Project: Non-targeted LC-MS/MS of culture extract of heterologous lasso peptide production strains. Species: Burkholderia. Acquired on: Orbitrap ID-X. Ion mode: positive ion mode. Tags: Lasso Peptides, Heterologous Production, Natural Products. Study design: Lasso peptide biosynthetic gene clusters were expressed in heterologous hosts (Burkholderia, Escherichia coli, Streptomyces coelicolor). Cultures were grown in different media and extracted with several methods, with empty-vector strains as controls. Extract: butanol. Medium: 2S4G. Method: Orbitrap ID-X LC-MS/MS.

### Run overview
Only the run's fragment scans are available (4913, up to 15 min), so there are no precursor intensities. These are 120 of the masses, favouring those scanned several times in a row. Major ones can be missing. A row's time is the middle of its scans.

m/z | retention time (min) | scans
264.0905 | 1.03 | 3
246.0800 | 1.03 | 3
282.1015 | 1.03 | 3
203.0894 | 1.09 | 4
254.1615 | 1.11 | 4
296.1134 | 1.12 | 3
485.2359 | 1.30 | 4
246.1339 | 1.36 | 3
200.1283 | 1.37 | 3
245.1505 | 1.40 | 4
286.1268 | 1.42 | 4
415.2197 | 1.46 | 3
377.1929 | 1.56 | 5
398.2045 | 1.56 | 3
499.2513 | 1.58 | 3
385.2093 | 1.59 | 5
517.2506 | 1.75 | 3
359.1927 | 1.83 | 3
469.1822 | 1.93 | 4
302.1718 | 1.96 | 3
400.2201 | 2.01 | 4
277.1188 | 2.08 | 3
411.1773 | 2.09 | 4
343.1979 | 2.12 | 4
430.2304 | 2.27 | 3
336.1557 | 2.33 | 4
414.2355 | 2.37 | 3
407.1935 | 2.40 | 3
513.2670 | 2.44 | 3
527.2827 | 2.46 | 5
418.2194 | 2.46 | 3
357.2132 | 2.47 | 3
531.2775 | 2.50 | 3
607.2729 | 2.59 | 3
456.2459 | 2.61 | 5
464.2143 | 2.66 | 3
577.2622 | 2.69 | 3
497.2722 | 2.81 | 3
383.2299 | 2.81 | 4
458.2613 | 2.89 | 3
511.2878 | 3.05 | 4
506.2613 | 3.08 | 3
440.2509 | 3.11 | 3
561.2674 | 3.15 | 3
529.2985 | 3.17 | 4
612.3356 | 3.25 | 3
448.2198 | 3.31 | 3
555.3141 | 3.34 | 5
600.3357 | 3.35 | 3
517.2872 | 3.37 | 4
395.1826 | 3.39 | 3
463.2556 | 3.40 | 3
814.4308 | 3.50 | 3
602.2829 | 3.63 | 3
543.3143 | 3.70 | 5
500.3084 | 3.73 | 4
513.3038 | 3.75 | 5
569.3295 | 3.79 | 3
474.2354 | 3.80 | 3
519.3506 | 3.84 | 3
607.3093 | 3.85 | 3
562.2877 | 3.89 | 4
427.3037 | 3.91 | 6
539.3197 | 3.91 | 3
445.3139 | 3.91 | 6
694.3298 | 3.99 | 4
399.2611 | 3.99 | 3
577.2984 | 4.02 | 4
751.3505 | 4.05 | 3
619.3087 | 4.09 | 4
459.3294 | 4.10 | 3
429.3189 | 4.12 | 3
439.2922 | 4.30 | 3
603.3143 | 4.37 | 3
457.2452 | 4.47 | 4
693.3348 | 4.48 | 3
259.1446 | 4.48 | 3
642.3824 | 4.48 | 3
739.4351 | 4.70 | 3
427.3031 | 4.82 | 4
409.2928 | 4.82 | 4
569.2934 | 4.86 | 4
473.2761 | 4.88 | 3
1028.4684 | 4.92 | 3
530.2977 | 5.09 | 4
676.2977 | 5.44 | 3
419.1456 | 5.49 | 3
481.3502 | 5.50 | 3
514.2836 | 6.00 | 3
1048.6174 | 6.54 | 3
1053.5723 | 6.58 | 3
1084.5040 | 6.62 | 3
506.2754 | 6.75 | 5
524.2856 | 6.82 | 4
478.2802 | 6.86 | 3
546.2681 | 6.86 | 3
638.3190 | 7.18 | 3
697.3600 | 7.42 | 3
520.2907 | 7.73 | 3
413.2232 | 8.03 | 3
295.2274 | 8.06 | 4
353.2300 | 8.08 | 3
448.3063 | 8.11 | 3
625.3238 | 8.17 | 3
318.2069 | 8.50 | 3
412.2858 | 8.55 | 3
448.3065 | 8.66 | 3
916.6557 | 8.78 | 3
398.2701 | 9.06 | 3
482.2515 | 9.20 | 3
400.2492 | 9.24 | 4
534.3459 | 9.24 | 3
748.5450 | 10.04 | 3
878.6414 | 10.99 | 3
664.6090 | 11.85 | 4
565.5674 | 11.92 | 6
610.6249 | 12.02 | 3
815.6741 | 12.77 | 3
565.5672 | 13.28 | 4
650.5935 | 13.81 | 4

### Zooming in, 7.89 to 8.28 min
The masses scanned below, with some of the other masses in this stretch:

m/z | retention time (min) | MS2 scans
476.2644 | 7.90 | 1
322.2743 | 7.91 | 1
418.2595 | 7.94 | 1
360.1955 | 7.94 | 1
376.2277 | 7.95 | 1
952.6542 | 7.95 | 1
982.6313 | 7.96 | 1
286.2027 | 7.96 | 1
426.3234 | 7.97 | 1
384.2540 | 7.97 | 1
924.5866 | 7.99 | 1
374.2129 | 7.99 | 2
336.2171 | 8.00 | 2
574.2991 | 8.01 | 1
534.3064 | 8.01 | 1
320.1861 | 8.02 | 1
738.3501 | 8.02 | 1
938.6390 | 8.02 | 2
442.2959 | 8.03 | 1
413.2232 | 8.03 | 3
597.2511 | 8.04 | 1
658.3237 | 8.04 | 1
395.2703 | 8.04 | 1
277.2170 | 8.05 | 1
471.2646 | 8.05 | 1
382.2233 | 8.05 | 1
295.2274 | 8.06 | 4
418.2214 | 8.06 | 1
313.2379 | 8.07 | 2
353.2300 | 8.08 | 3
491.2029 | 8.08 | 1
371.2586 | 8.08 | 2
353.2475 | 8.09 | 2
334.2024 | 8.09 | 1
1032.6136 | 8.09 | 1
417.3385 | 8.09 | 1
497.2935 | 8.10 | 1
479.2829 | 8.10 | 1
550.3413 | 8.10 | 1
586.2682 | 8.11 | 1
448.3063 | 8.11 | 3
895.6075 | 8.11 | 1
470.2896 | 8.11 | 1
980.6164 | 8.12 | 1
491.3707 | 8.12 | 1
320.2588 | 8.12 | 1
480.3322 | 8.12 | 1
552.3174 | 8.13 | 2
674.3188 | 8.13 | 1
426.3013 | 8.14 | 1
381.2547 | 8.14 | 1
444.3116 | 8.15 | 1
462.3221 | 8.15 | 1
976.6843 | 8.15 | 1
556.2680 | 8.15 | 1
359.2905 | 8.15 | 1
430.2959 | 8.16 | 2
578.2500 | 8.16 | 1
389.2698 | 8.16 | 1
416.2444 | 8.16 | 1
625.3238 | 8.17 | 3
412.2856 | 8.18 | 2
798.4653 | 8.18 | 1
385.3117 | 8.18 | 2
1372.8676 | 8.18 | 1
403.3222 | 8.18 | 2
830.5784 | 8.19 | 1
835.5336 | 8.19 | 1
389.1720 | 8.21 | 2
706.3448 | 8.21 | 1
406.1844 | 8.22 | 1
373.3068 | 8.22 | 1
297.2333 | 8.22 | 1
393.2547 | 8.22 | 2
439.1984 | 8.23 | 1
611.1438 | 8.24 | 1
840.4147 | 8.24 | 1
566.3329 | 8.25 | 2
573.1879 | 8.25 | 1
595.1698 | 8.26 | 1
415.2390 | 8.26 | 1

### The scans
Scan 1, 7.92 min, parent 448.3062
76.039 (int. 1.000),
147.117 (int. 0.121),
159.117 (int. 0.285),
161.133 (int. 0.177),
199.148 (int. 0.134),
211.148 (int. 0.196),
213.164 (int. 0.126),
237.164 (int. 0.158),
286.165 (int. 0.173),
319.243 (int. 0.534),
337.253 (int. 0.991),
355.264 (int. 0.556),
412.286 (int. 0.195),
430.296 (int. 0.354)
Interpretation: glycocholic acid, CC(CCC(=O)NCC(=O)O)C1CCC2C3C(O)CC4CC(O)CCC4(C)C3CC(O)C12C or a close isomer (C26H43NO6, [M+H-H2O]+). Estimated probability 0.91. Likely class: Steroids and steroid derivatives.
Candidates for C26H43NO6 [M+H-H2O]+, with the chance of each:
0.33 glycocholic acid, CC(CCC(=O)NCC(=O)O)C1CCC2C3C(O)CC4CC(O)CCC4(C)C3CC(O)C12C
0.05 CC(CCC(=O)NCC(=O)O)C1CCC2C3(O)CCC4CC(O)CCC4(C)C3CC(O)C12C
0.62 other
Peaks:
76.039: C2H6NO2+
147.117: C11H15+
159.117: C12H15+
161.133: C12H17+
199.148: C15H19+
211.148: C16H19+
213.164: C16H21+
237.164: C18H21+
286.165: C14H24NO5+
319.243: C24H31+
337.253: C24H33O+
355.264: C24H35O2+
412.286: C26H38NO3+
430.296: C26H40NO4+

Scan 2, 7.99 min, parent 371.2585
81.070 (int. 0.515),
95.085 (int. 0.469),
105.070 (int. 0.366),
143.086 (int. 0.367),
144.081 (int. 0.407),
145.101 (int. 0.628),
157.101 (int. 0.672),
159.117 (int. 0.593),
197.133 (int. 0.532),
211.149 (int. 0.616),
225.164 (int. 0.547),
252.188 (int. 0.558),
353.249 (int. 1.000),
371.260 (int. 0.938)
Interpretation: The ion is C24H35O3+. Estimated probability 1.00.
Peaks:
81.070: C6H9+
95.085: C7H11+
105.070: C8H9+
143.086: C11H11+
145.101: C11H13+
157.101: C12H13+
159.117: C12H15+
197.133: C15H17+
211.149: C16H19+
225.164: C17H21+
252.188: C19H24+•
371.260: precursor

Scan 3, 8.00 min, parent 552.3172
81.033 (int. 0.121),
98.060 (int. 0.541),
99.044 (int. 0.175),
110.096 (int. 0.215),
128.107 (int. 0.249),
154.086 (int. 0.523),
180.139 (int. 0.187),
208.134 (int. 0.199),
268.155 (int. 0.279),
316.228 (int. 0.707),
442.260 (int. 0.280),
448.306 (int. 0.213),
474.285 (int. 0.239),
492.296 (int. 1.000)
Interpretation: Tentatively COC(=O)CC1CC(C)(O)C(O)C(C=CC(C)=CCC2OC(C)C(NC(=O)C=CC(C)OC(C)=O)CC2C)O1 or a related isomer (C29H45NO9, [M+H]+). Estimated probability 0.51.
Peaks:
81.033: C5H5O+
98.060: C5H8NO+
99.044: C5H7O2+
110.096: C7H12N+
128.107: C7H14NO+
154.086: C8H12NO2+
180.139: C11H18NO+
208.134: C12H18NO2+
268.155: C14H22NO4+
316.228: C20H30NO2+
442.260: C26H36NO5+
448.306: C26H42NO5+
474.285: C27H40NO6+
492.296: C27H42NO7+

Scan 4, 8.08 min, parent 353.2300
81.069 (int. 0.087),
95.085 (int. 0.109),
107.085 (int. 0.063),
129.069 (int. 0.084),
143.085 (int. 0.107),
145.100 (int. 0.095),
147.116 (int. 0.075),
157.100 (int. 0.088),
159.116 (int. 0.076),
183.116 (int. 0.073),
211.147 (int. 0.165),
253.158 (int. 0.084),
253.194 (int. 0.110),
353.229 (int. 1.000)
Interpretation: By mass alone: 95.085 C7H11+, 81.069 C6H9+. No formula scored well. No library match.

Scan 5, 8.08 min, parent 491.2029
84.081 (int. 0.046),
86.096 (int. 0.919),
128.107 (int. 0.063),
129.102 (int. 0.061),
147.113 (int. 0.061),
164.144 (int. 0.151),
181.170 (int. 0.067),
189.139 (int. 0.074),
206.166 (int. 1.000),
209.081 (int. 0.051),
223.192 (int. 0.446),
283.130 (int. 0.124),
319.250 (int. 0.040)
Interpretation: By mass alone: 164.144 C11H18N+, 147.113 C6H15N2O2+, 129.102 C6H13N2O+, 128.107 C7H14NO+, 86.096 C5H12N+. No formula scored well. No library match.

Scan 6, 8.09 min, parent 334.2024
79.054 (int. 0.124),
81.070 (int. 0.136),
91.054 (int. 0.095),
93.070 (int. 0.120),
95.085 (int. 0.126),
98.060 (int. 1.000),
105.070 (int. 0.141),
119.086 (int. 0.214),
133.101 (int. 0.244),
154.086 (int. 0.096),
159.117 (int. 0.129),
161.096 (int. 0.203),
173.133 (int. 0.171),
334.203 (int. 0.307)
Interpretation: The ion is C19H28NO4+. Estimated probability 1.00.
Peaks:
79.054: C6H7+
81.070: C6H9+
91.054: C7H7+
93.070: C7H9+
95.085: C7H11+
98.060: C5H8NO+
105.070: C8H9+
119.086: C9H11+
133.101: C10H13+
154.086: C8H12NO2+
159.117: C12H15+
161.096: C11H13O+
173.133: C13H17+
334.203: precursor

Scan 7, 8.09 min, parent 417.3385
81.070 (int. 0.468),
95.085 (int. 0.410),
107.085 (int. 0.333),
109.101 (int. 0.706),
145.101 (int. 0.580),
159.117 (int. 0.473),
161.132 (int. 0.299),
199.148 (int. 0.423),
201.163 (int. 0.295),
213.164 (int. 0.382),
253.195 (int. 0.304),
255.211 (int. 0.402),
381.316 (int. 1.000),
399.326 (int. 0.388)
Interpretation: The ion is C27H45O3+. Estimated probability 1.00. Likely class: Steroids and steroid derivatives.
Peaks:
81.070: C6H9+
95.085: C7H11+
107.085: C8H11+
109.101: C8H13+
145.101: C11H13+
159.117: C12H15+
161.132: C12H17+
199.148: C15H19+
201.163: C15H21+
213.164: C16H21+
255.211: C19H27+
381.316: C27H41O+
399.326: C27H43O2+

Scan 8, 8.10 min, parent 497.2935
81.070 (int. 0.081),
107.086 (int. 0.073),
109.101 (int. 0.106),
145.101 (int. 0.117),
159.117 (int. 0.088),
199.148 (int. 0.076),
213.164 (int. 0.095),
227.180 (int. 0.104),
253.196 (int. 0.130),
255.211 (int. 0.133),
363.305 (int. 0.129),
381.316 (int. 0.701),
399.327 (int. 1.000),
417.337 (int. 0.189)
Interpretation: 5b-Cyprinol sulfate, CC(CCCC(CO)COS(=O)(=O)O)C1CCC2C3C(O)CC4CC(O)CCC4(C)C3CC(O)C12C or a close isomer (C27H48O8S, [M+H-2H2O]+). Estimated probability 0.96.
Candidates for C27H48O8S [M+H-2H2O]+, with the chance of each:
0.07 CC(CCCC(C)(O)COS(=O)(=O)O)C1CCC2C3C(O)CC4CC(O)CCC4(C)C3CC(O)C12C
0.07 5b-Cyprinol sulfate, CC(CCCC(CO)COS(=O)(=O)O)C1CCC2C3C(O)CC4CC(O)CCC4(C)C3CC(O)C12C
0.86 other
Peaks:
81.070: C6H9+
107.086: C8H11+
109.101: C8H13+
145.101: C11H13+
159.117: C12H15+
199.148: C15H19+
213.164: C16H21+
227.180: C17H23+
253.196: C19H25+
255.211: C19H27+
399.327: C27H43O2+
417.337: C27H45O3+

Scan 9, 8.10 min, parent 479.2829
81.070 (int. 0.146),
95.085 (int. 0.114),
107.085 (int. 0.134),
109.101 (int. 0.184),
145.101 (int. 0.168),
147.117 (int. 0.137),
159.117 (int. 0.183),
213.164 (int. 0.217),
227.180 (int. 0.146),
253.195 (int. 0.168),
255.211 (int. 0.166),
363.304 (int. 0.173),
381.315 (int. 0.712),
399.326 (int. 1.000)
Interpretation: The ion is C27H43O5S+. Estimated probability 0.97. Likely class: Steroids and steroid derivatives.
Peaks:
81.070: C6H9+
95.085: C7H11+
107.085: C8H11+
109.101: C8H13+
145.101: C11H13+
147.117: C11H15+
159.117: C12H15+
213.164: C16H21+
227.180: C17H23+
253.195: C19H25+
255.211: C19H27+
381.315: C27H41O+
399.326: C27H43O2+

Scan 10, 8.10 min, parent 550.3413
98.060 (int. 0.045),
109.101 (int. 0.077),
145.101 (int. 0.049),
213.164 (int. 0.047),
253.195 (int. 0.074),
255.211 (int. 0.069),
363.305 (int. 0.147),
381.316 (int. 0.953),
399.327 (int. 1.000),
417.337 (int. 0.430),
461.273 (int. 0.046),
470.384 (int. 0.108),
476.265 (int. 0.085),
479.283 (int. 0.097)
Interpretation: Elutes with scan 8, and the two masses fit one molecule, C27H48O8S, as [M+H-2H2O]+ there and [M+NH4]+ here. That would make the ion C27H52NO8S+.

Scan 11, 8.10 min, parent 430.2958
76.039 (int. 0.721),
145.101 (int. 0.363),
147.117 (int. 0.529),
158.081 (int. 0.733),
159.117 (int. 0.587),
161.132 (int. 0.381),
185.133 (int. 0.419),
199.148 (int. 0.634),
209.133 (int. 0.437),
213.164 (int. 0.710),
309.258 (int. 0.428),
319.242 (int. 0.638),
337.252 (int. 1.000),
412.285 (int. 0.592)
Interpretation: Elutes with scan 1, and the two masses fit one molecule, C26H43NO6, as [M+H-H2O]+ there and [M+H-2H2O]+ here. The ion is then C26H40NO4+.
Peaks:
76.039: C2H6NO2+
145.101: C11H13+
147.117: C11H15+
158.081: C7H12NO3+
159.117: C12H15+
161.132: C12H17+
185.133: C14H17+
199.148: C15H19+
209.133: C16H17+
213.164: C16H21+
309.258: C23H33+
319.242: C24H31+
337.252: C24H33O+
412.285: C26H38NO3+

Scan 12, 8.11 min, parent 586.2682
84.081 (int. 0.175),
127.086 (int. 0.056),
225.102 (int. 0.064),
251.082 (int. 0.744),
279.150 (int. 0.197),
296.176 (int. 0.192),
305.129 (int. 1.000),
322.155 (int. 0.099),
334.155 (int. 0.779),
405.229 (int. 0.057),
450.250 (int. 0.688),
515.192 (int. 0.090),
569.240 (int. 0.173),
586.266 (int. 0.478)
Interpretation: Ion C32H36N5O6+, likely [M+H]+ of C32H35N5O6; structure open. Estimated probability 0.91.
Peaks:
84.081: C5H10N+
127.086: C6H11N2O+
225.102: C14H13N2O+
251.082: C15H11N2O2+
279.150: C18H19N2O+
296.176: C18H22N3O+
305.129: C19H17N2O2+
322.155: C19H20N3O2+
334.155: C20H20N3O2+
450.250: C25H32N5O3+
515.192: C28H27N4O6+
569.240: C32H33N4O6+
586.266: precursor

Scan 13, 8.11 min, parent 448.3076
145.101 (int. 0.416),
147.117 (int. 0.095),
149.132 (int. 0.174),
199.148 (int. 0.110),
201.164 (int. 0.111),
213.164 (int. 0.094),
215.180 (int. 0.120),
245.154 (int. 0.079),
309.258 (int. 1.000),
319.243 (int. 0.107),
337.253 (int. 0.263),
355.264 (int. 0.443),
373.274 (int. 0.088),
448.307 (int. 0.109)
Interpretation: The ion is C26H42NO5+. Estimated probability 1.00.
Peaks:
145.101: C11H13+
147.117: C11H15+
149.132: C11H17+
199.148: C15H19+
201.164: C15H21+
213.164: C16H21+
215.180: C16H23+
245.154: C16H21O2+
309.258: C23H33+
319.243: C24H31+
337.253: C24H33O+
355.264: C24H35O2+
373.274: C24H37O3+
448.307: precursor

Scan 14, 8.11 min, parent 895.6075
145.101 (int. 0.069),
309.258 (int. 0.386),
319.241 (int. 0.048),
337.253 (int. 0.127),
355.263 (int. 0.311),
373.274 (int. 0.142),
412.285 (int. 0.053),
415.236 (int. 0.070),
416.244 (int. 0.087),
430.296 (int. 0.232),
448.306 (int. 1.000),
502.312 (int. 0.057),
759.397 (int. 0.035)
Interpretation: Tentative composition C52H83N2O10+. Estimated probability 0.89.
Peaks:
145.101: C11H13+
309.258: C23H33+
337.253: C24H33O+
355.263: C24H35O2+
373.274: C24H37O3+
412.285: C26H38NO3+
416.244: C24H34NO5+
430.296: C26H40NO4+
448.306: C26H42NO5+

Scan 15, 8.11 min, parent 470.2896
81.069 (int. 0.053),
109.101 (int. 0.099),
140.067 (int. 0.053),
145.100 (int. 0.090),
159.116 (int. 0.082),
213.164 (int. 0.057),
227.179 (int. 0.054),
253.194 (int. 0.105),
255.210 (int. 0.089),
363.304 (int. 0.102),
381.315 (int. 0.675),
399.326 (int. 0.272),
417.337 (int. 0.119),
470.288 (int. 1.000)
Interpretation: The ion is C26H41NNaO5+. Another ion of the same compound would help confirm this.

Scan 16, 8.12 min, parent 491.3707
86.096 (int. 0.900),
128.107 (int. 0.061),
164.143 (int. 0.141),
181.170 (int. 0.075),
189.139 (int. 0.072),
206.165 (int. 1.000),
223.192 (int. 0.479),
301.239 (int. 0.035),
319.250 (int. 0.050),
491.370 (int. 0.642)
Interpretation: By mass alone: 164.143 C11H18N+, 128.107 C7H14NO+, 86.096 C5H12N+. No formula scored well. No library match.

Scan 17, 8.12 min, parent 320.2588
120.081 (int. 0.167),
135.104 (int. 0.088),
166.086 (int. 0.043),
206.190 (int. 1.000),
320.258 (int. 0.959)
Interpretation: Ion C20H34NO2+, likely [M]+ of C20H34NO2; structure open. Estimated probability 0.71. Likely class: Pyridines and derivatives.
Peaks:
120.081: C8H10N+
166.086: C9H12NO2+
206.190: C14H24N+
320.258: precursor

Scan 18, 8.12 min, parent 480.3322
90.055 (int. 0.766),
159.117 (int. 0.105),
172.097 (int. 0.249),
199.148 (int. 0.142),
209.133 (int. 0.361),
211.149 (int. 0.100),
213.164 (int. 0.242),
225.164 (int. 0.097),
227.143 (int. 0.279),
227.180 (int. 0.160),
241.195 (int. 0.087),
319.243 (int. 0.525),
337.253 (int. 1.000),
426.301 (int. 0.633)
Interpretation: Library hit: Ala-CA; C27H45NO6; [M+H]+; C1CC(C(C)CCC(=O)NC(C)C(=O)O)C2(C)C(O)CC3C(C(O)CC4CC(O)CCC43C)C12. Isomers are not excluded.
Peaks:
90.055: C3H8NO2+
159.117: C12H15+
172.097: C8H14NO3+
199.148: C15H19+
209.133: C16H17+
211.149: C16H19+
213.164: C16H21+
225.164: C17H21+
227.143: C16H19O+
227.180: C17H23+
241.195: C18H25+
319.243: C24H31+
337.253: C24H33O+
426.301: C27H40NO3+

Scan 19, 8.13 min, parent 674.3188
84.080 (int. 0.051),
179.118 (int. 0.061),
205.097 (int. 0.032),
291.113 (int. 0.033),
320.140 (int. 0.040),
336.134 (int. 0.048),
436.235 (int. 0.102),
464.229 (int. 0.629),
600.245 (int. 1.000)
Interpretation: Tentative composition C36H44N5O8+. Estimated probability 0.61.
Peaks:
84.080: C5H10N+
179.118: C10H15N2O+
320.140: C19H18N3O2+
336.134: C19H18N3O3+
600.245: C32H34N5O7+

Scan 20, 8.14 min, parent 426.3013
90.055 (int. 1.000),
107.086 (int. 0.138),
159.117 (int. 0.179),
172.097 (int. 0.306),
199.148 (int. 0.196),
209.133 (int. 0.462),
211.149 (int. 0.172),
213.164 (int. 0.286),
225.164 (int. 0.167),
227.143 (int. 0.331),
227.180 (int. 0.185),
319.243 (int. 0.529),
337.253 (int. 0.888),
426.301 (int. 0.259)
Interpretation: Level 3: related to the [M+H-2H2O]+ ion of Ala-DCA, CC(NC(=O)CCC(C)C1CCC2C3CCC4CC(O)CCC4(C)C3CC(O)C12C)C(=O)O, with -H2 (-2.0157 Da). (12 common, 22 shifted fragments) Ion formula C27H40NO3+. Treat the relationship as a lead only.
Peaks:
90.055: C3H8NO2+
107.086: C8H11+
159.117: C12H15+
172.097: C8H14NO3+
199.148: C15H19+
209.133: C16H17+
211.149: C16H19+
213.164: C16H21+
225.164: C17H21+
227.143: C16H19O+
227.180: C17H23+
319.243: C24H31+
337.253: C24H33O+
426.301: precursor

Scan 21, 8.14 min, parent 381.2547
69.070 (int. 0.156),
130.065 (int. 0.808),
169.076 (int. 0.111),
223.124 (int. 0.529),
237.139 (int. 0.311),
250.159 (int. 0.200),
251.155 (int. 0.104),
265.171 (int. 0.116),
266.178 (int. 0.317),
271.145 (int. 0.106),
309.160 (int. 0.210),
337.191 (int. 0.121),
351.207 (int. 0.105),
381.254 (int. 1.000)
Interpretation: Ranked ion formulas (unconfirmed): C24H33N2O2+, score 0.87. If right, neutral C24H32N2O2, [M+H]+. If C24H33N2O2+: assigned product ions: 351.207 C22H27N2O2+, 337.191 C21H25N2O2+, 309.160 C19H21N2O2+, 271.145 C16H19N2O2+, 265.171 C18H21N2+, 251.155 C17H19N2+, 250.159 C18H20N+, 237.139 C16H17N2+, 223.124 C15H15N2+, 169.076 C11H9N2+, 130.065 C9H8N+, 69.070 C5H9+. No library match.

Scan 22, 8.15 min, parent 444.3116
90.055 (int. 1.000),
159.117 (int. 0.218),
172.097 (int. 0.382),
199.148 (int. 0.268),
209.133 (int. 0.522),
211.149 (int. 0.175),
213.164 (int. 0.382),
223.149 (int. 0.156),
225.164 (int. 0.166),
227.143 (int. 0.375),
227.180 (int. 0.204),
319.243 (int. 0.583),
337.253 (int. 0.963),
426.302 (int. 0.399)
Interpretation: Comes out with scan 18, and together they fit one molecule, C27H45NO6, as [M+H]+ there and [M+H-2H2O]+ here. The ion is then C27H42NO4+.
Peaks:
90.055: C3H8NO2+
159.117: C12H15+
172.097: C8H14NO3+
199.148: C15H19+
209.133: C16H17+
211.149: C16H19+
213.164: C16H21+
223.149: C17H19+
225.164: C17H21+
227.143: C16H19O+
227.180: C17H23+
319.243: C24H31+
337.253: C24H33O+
426.302: C27H40NO3+

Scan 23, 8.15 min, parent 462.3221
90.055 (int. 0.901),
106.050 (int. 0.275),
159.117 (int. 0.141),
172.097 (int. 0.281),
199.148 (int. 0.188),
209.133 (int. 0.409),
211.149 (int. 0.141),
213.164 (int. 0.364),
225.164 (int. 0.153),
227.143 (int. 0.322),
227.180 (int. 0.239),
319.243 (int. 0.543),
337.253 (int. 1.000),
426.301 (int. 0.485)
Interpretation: Elutes with scan 18, and together they fit one molecule, C27H45NO6, as [M+H]+ there and [M+H-H2O]+ here. So this ion is probably C27H44NO5+.
Peaks:
90.055: C3H8NO2+
106.050: C3H8NO3+
159.117: C12H15+
172.097: C8H14NO3+
199.148: C15H19+
209.133: C16H17+
211.149: C16H19+
213.164: C16H21+
225.164: C17H21+
227.143: C16H19O+
227.180: C17H23+
319.243: C24H31+
337.253: C24H33O+
426.301: C27H40NO3+

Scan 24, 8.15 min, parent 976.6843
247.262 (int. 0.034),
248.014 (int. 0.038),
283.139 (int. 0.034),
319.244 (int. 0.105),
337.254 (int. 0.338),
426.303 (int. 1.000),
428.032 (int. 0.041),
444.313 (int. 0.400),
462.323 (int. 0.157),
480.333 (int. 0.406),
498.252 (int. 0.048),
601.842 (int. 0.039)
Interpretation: Elutes with scan 18, and together they fit one molecule, C27H45NO6, as [M+H]+ there and [2M+NH4]+ here. [2M+NH4]+ of C27H45NO6; probably Ala-CA, CC(NC(=O)CCC(C)C1CCC2C3C(O)CC4CC(O)CCC4(C)C3CC(O)C12C)C(=O)O or a near isomer. Another ion of the same compound would help confirm this. Estimated probability 0.88.
Peaks:
337.254: C24H33O+
426.303: C30H38N2+•
444.313: C27H42NO4+
462.323: C27H44NO5+
480.333: C27H46NO6+

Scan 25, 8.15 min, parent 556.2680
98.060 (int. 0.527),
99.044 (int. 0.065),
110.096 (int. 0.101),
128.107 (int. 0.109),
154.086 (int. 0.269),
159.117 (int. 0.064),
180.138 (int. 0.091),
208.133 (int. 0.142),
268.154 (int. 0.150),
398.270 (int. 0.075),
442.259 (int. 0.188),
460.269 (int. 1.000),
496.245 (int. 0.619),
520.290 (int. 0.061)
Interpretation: Tentatively Spliceostatin F, CC(=O)OC(C)C=CC(=O)NC1CC(C)C(CC=C(C)C=CC2CC(O)(CCl)CC(CC(=O)O)O2)OC1C or a related isomer (C28H42ClNO8, [M+H]+). Estimated probability 0.50.
Candidates for C28H42ClNO8 [M+H]+, with the chance of each:
0.10 Spliceostatin F, CC(=O)OC(C)C=CC(=O)NC1CC(C)C(CC=C(C)C=CC2CC(O)(CCl)CC(CC(=O)O)O2)OC1C
0.90 other
Peaks:
98.060: C5H8NO+
99.044: C5H7O2+
110.096: C7H12N+
128.107: C7H14NO+
154.086: C8H12NO2+
159.117: C12H15+
180.138: C11H18NO+
208.133: C12H18NO2+
268.154: C14H22NO4+
398.270: C25H36NO3+
442.259: C26H36NO5+
460.269: C26H38NO6+
496.245: C26H39ClNO6+
520.290: C28H42NO8+

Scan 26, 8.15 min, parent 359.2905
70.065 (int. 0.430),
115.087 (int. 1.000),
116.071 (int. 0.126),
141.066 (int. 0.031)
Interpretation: [M+H]+ of C19H38N2O4; probably 3-hydroxytetradecanoyl ornithine, CCCCCCCCCCCC(O)CC(=O)NC(CCCN)C(=O)O or a near isomer. Estimated probability 0.83.
Peaks:
70.065: C4H8N+
115.087: C5H11N2O+
116.071: C5H10NO2+

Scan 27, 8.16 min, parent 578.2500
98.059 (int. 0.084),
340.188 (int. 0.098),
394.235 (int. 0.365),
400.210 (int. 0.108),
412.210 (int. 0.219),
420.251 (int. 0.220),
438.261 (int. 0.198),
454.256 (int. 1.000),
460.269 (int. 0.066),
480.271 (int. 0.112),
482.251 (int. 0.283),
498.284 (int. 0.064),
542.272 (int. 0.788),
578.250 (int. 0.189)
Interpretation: Elutes with scan 25, and together they fit one molecule, C28H42ClNO8, as [M+H]+ there and [M+Na]+ here. The ion is then C28H42ClNNaO8+.
Peaks:
98.059: C5H8NO+
438.261: C25H37NNaO4+
454.256: C25H37NNaO5+
460.269: C26H38NO6+
480.271: C27H39NNaO5+
498.284: C27H41NNaO6+
542.272: C28H41NNaO8+
578.250: precursor

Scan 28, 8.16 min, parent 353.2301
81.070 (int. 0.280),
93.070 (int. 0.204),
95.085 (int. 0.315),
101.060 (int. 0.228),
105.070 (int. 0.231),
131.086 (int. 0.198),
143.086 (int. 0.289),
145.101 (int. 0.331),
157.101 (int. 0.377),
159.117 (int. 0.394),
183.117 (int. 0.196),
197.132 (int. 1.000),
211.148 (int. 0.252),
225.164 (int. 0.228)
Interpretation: By mass alone: 159.117 C12H15+, 157.101 C12H13+, 145.101 C11H13+, 143.086 C11H11+, 131.086 C10H11+, 105.070 C8H9+, 101.060 C5H9O2+, 95.085 C7H11+, 93.070 C7H9+, 81.070 C6H9+. Ranked ion formulas (unconfirmed): C18H34NaO5+, score 0.14. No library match.

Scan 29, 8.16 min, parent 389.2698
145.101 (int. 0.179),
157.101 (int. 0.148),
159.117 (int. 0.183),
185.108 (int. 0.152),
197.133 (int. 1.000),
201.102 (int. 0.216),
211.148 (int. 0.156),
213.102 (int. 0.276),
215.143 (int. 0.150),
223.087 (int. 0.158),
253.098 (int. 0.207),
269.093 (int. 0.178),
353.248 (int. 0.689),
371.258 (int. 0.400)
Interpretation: The ion is C24H37O4+. Estimated probability 0.99. Likely class: Steroids and steroid derivatives.
Peaks:
145.101: C11H13+
157.101: C12H13+
159.117: C12H15+
197.133: C15H17+
211.148: C16H19+
215.143: C15H19O+
353.248: C24H33O2+
371.258: C24H35O3+

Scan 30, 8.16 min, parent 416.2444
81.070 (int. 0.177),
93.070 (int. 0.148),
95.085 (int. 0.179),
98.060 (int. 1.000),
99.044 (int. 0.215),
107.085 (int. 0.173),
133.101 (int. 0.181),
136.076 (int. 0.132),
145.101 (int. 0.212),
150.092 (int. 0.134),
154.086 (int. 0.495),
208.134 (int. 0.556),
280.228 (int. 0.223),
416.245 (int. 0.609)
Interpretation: Tentative composition C24H34NO5+. Estimated probability 0.80.
Peaks:
81.070: C6H9+
93.070: C7H9+
95.085: C7H11+
98.060: C5H8NO+
99.044: C5H7O2+
107.085: C8H11+
133.101: C10H13+
136.076: C8H10NO+
145.101: C11H13+
150.092: C9H12NO+
154.086: C8H12NO2+
208.134: C12H18NO2+
280.228: C17H30NO2+
416.245: precursor

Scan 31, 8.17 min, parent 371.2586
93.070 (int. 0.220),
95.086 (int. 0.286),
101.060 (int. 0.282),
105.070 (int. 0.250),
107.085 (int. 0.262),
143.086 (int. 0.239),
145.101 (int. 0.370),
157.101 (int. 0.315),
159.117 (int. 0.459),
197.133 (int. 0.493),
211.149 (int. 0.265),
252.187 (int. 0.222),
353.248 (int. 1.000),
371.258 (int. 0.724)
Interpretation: The ion is C24H35O3+. Estimated probability 1.00.
Peaks:
93.070: C7H9+
95.086: C7H11+
101.060: C5H9O2+
105.070: C8H9+
107.085: C8H11+
143.086: C11H11+
145.101: C11H13+
157.101: C12H13+
159.117: C12H15+
197.133: C15H17+
211.149: C16H19+
252.187: C19H24+•
353.248: C24H33O2+
371.258: precursor

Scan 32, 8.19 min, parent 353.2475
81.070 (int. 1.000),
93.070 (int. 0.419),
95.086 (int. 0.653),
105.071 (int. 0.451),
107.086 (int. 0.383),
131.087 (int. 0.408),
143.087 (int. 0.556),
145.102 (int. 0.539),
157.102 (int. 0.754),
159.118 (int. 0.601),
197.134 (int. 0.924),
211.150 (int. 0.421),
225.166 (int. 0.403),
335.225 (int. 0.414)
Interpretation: Tentative composition C24H33O2+. Another ion of the same compound would help confirm this.

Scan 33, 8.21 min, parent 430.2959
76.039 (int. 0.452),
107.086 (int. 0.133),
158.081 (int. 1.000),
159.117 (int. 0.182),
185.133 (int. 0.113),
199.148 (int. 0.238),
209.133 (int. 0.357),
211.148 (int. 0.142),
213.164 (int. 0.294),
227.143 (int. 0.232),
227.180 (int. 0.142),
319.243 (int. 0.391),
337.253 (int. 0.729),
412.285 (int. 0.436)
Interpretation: This mass peaks at the same time as that of scan 1, and together they fit one molecule, C26H43NO6, as [M+H-H2O]+ there and [M+H-2H2O]+ here. The ion is then C26H40NO4+.
Peaks:
76.039: C2H6NO2+
107.086: C8H11+
158.081: C7H12NO3+
159.117: C12H15+
185.133: C14H17+
199.148: C15H19+
209.133: C16H17+
211.148: C16H19+
213.164: C16H21+
227.143: C16H19O+
227.180: C17H23+
319.243: C24H31+
337.253: C24H33O+
412.285: C26H38NO3+

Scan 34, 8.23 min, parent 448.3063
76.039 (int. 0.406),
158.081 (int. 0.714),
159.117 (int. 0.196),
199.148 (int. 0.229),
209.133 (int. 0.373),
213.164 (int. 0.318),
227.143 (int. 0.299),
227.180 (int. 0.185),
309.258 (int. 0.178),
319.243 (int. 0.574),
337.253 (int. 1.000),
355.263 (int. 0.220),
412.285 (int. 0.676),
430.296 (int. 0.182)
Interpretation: The ion is C26H42NO5+. Estimated probability 1.00.
Peaks:
76.039: C2H6NO2+
158.081: C7H12NO3+
159.117: C12H15+
199.148: C15H19+
209.133: C16H17+
213.164: C16H21+
227.143: C16H19O+
227.180: C17H23+
309.258: C23H33+
319.243: C24H31+
337.253: C24H33O+
355.263: C24H35O2+
412.285: C26H38NO3+
430.296: C26H40NO4+

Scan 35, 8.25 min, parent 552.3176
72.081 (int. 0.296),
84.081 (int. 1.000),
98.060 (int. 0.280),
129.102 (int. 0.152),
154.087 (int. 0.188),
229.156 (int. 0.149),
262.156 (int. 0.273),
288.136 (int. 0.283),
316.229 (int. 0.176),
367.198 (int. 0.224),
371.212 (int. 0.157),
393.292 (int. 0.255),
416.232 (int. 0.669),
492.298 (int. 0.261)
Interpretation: Ion C29H46NO9+, likely [M+H]+ of C29H45NO9; structure open. A better scan would help confirm this. Estimated probability 0.80.
Peaks:
72.081: C4H10N+
84.081: C5H10N+
98.060: C5H8NO+
154.087: C8H12NO2+
262.156: C16H22O3+•
288.136: C17H20O4+•
367.198: C19H29NO6+•

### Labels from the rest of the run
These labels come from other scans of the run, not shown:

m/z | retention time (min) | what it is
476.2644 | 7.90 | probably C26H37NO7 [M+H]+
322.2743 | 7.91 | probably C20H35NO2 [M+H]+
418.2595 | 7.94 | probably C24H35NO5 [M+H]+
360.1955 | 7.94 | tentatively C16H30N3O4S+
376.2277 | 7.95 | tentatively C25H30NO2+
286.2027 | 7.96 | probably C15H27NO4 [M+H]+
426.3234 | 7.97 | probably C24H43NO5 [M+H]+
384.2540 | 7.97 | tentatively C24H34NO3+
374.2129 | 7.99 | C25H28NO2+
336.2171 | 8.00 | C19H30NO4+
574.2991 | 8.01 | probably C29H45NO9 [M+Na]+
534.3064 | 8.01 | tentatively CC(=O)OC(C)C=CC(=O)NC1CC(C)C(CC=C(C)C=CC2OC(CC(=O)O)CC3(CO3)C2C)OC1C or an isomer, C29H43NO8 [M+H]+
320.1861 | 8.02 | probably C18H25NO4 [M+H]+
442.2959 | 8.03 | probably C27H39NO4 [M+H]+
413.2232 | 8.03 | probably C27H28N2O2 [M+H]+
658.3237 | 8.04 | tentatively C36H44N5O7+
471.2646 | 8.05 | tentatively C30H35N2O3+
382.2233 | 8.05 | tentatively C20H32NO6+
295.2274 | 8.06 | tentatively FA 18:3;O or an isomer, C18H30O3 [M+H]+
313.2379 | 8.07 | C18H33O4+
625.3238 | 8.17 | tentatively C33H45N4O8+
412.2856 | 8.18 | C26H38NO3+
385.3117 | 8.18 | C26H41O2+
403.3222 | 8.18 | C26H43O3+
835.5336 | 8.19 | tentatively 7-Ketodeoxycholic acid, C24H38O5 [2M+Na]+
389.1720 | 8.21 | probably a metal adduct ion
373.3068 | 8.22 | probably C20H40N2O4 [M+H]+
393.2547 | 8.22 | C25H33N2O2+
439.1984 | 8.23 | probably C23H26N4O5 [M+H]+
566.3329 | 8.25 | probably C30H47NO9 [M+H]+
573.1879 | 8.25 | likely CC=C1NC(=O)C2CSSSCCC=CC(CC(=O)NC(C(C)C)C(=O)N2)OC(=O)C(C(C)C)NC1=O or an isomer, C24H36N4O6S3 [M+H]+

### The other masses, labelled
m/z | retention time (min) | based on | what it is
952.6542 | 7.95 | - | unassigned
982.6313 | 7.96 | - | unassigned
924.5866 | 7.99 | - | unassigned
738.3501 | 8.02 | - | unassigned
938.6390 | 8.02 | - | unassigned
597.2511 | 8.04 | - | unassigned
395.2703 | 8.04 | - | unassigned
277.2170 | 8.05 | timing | probably [M+H-H2O]+ of the molecule that gives 295.2274 (tentatively FA 18:3;O or an isomer)
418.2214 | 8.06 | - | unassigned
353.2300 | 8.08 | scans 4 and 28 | unassigned
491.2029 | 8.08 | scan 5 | unassigned
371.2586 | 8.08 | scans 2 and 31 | C24H35O3+
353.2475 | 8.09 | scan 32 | tentatively C24H33O2+
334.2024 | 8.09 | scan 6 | C19H28NO4+
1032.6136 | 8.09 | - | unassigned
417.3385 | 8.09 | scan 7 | C27H45O3+
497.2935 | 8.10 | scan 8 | 5b-Cyprinol sulfate or an isomer, C27H48O8S [M+H-2H2O]+
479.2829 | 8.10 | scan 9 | C27H43O5S+
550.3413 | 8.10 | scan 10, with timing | probably [M+NH4]+ of the molecule that gives 497.2935 (5b-Cyprinol sulfate or an isomer)
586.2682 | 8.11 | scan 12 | probably C32H35N5O6 [M+H]+
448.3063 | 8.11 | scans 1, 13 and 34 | glycocholic acid or an isomer, C26H43NO6 [M+H-H2O]+
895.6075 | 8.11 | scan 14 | tentatively C52H83N2O10+
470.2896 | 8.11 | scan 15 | probably C26H41NNaO5+
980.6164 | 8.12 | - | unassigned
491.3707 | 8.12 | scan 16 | unassigned
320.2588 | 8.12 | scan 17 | probably C20H34NO2 [M]+
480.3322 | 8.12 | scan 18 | putatively Ala-CA, C27H45NO6 [M+H]+
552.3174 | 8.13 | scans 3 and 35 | tentatively COC(=O)CC1CC(C)(O)C(O)C(C=CC(C)=CCC2OC(C)C(NC(=O)C=CC(C)OC(C)=O)CC2C)O1 or an isomer, C29H45NO9 [M+H]+
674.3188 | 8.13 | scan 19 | tentatively C36H44N5O8+
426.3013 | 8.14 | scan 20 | C27H40NO3+
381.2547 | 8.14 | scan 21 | unassigned
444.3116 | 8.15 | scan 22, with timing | probably [M+H-2H2O]+ of the molecule that gives 480.3322 (putatively Ala-CA)
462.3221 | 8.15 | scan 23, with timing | probably [M+H-H2O]+ of the molecule that gives 480.3322 (putatively Ala-CA)
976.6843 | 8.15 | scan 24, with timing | probably [2M+NH4]+ of the molecule that gives 480.3322 (putatively Ala-CA)
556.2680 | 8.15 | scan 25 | tentatively Spliceostatin F or an isomer, C28H42ClNO8 [M+H]+
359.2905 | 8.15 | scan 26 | likely 3-hydroxytetradecanoyl ornithine or an isomer, C19H38N2O4 [M+H]+
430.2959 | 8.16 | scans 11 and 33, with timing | probably [M+H-2H2O]+ of the molecule that gives 448.3063 (glycocholic acid or an isomer)
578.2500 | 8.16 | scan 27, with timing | probably [M+Na]+ of the molecule that gives 556.2680 (tentatively Spliceostatin F or an isomer)
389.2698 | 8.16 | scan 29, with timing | probably [M+H-H2O]+ of the molecule that gives 835.5336 (tentatively 7-Ketodeoxycholic acid)
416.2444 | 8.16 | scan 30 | tentatively C24H34NO5+
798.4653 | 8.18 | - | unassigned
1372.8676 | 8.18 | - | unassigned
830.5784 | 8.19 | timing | probably [2M+NH4]+ of the molecule that gives 835.5336 (tentatively 7-Ketodeoxycholic acid)
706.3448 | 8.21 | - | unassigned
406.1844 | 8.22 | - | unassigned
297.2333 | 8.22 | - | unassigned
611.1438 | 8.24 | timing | probably [M+K]+ of the molecule that gives 573.1879 (C24H36N4O6S3)
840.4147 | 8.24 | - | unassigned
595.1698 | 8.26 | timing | probably [M+Na]+ of the molecule that gives 573.1879 (C24H36N4O6S3)
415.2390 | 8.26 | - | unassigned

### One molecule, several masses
- At 8.06 min, 2 masses probably come from one molecule, tentatively FA 18:3;O or an isomer (C18H30O3): 295.2274 [M+H]+ and 277.2170 [M+H-H2O]+.
- At 8.10 min, 2 masses probably come from one molecule, 5b-Cyprinol sulfate or an isomer (C27H48O8S): 497.2935 [M+H-2H2O]+ and 550.3413 [M+NH4]+.
- At 8.11 min, 2 masses probably come from one molecule, glycocholic acid or an isomer (C26H43NO6): 448.3063 [M+H-H2O]+ and 430.2959 [M+H-2H2O]+.
- At 8.12 min, 4 masses probably come from one molecule, putatively Ala-CA (C27H45NO6): 480.3322 [M+H]+, 462.3221 [M+H-H2O]+, 444.3116 [M+H-2H2O]+ and 976.6843 [2M+NH4]+.
- At 8.15 min, 2 masses probably come from one molecule, tentatively Spliceostatin F or an isomer (C28H42ClNO8): 556.2680 [M+H]+ and 578.2500 [M+Na]+.
- At 8.19 min, 3 masses probably come from one molecule, tentatively 7-Ketodeoxycholic acid (C24H38O5): 835.5336 [2M+Na]+, 389.2698 [M+H-H2O]+ and 830.5784 [2M+NH4]+.
- At 8.25 min, 3 masses probably come from one molecule, likely CC=C1NC(=O)C2CSSSCCC=CC(CC(=O)NC(C(C)C)C(=O)N2)OC(=O)C(C(C)C)NC1=O or an isomer (C24H36N4O6S3): 573.1879 [M+H]+, 595.1698 [M+Na]+ and 611.1438 [M+K]+.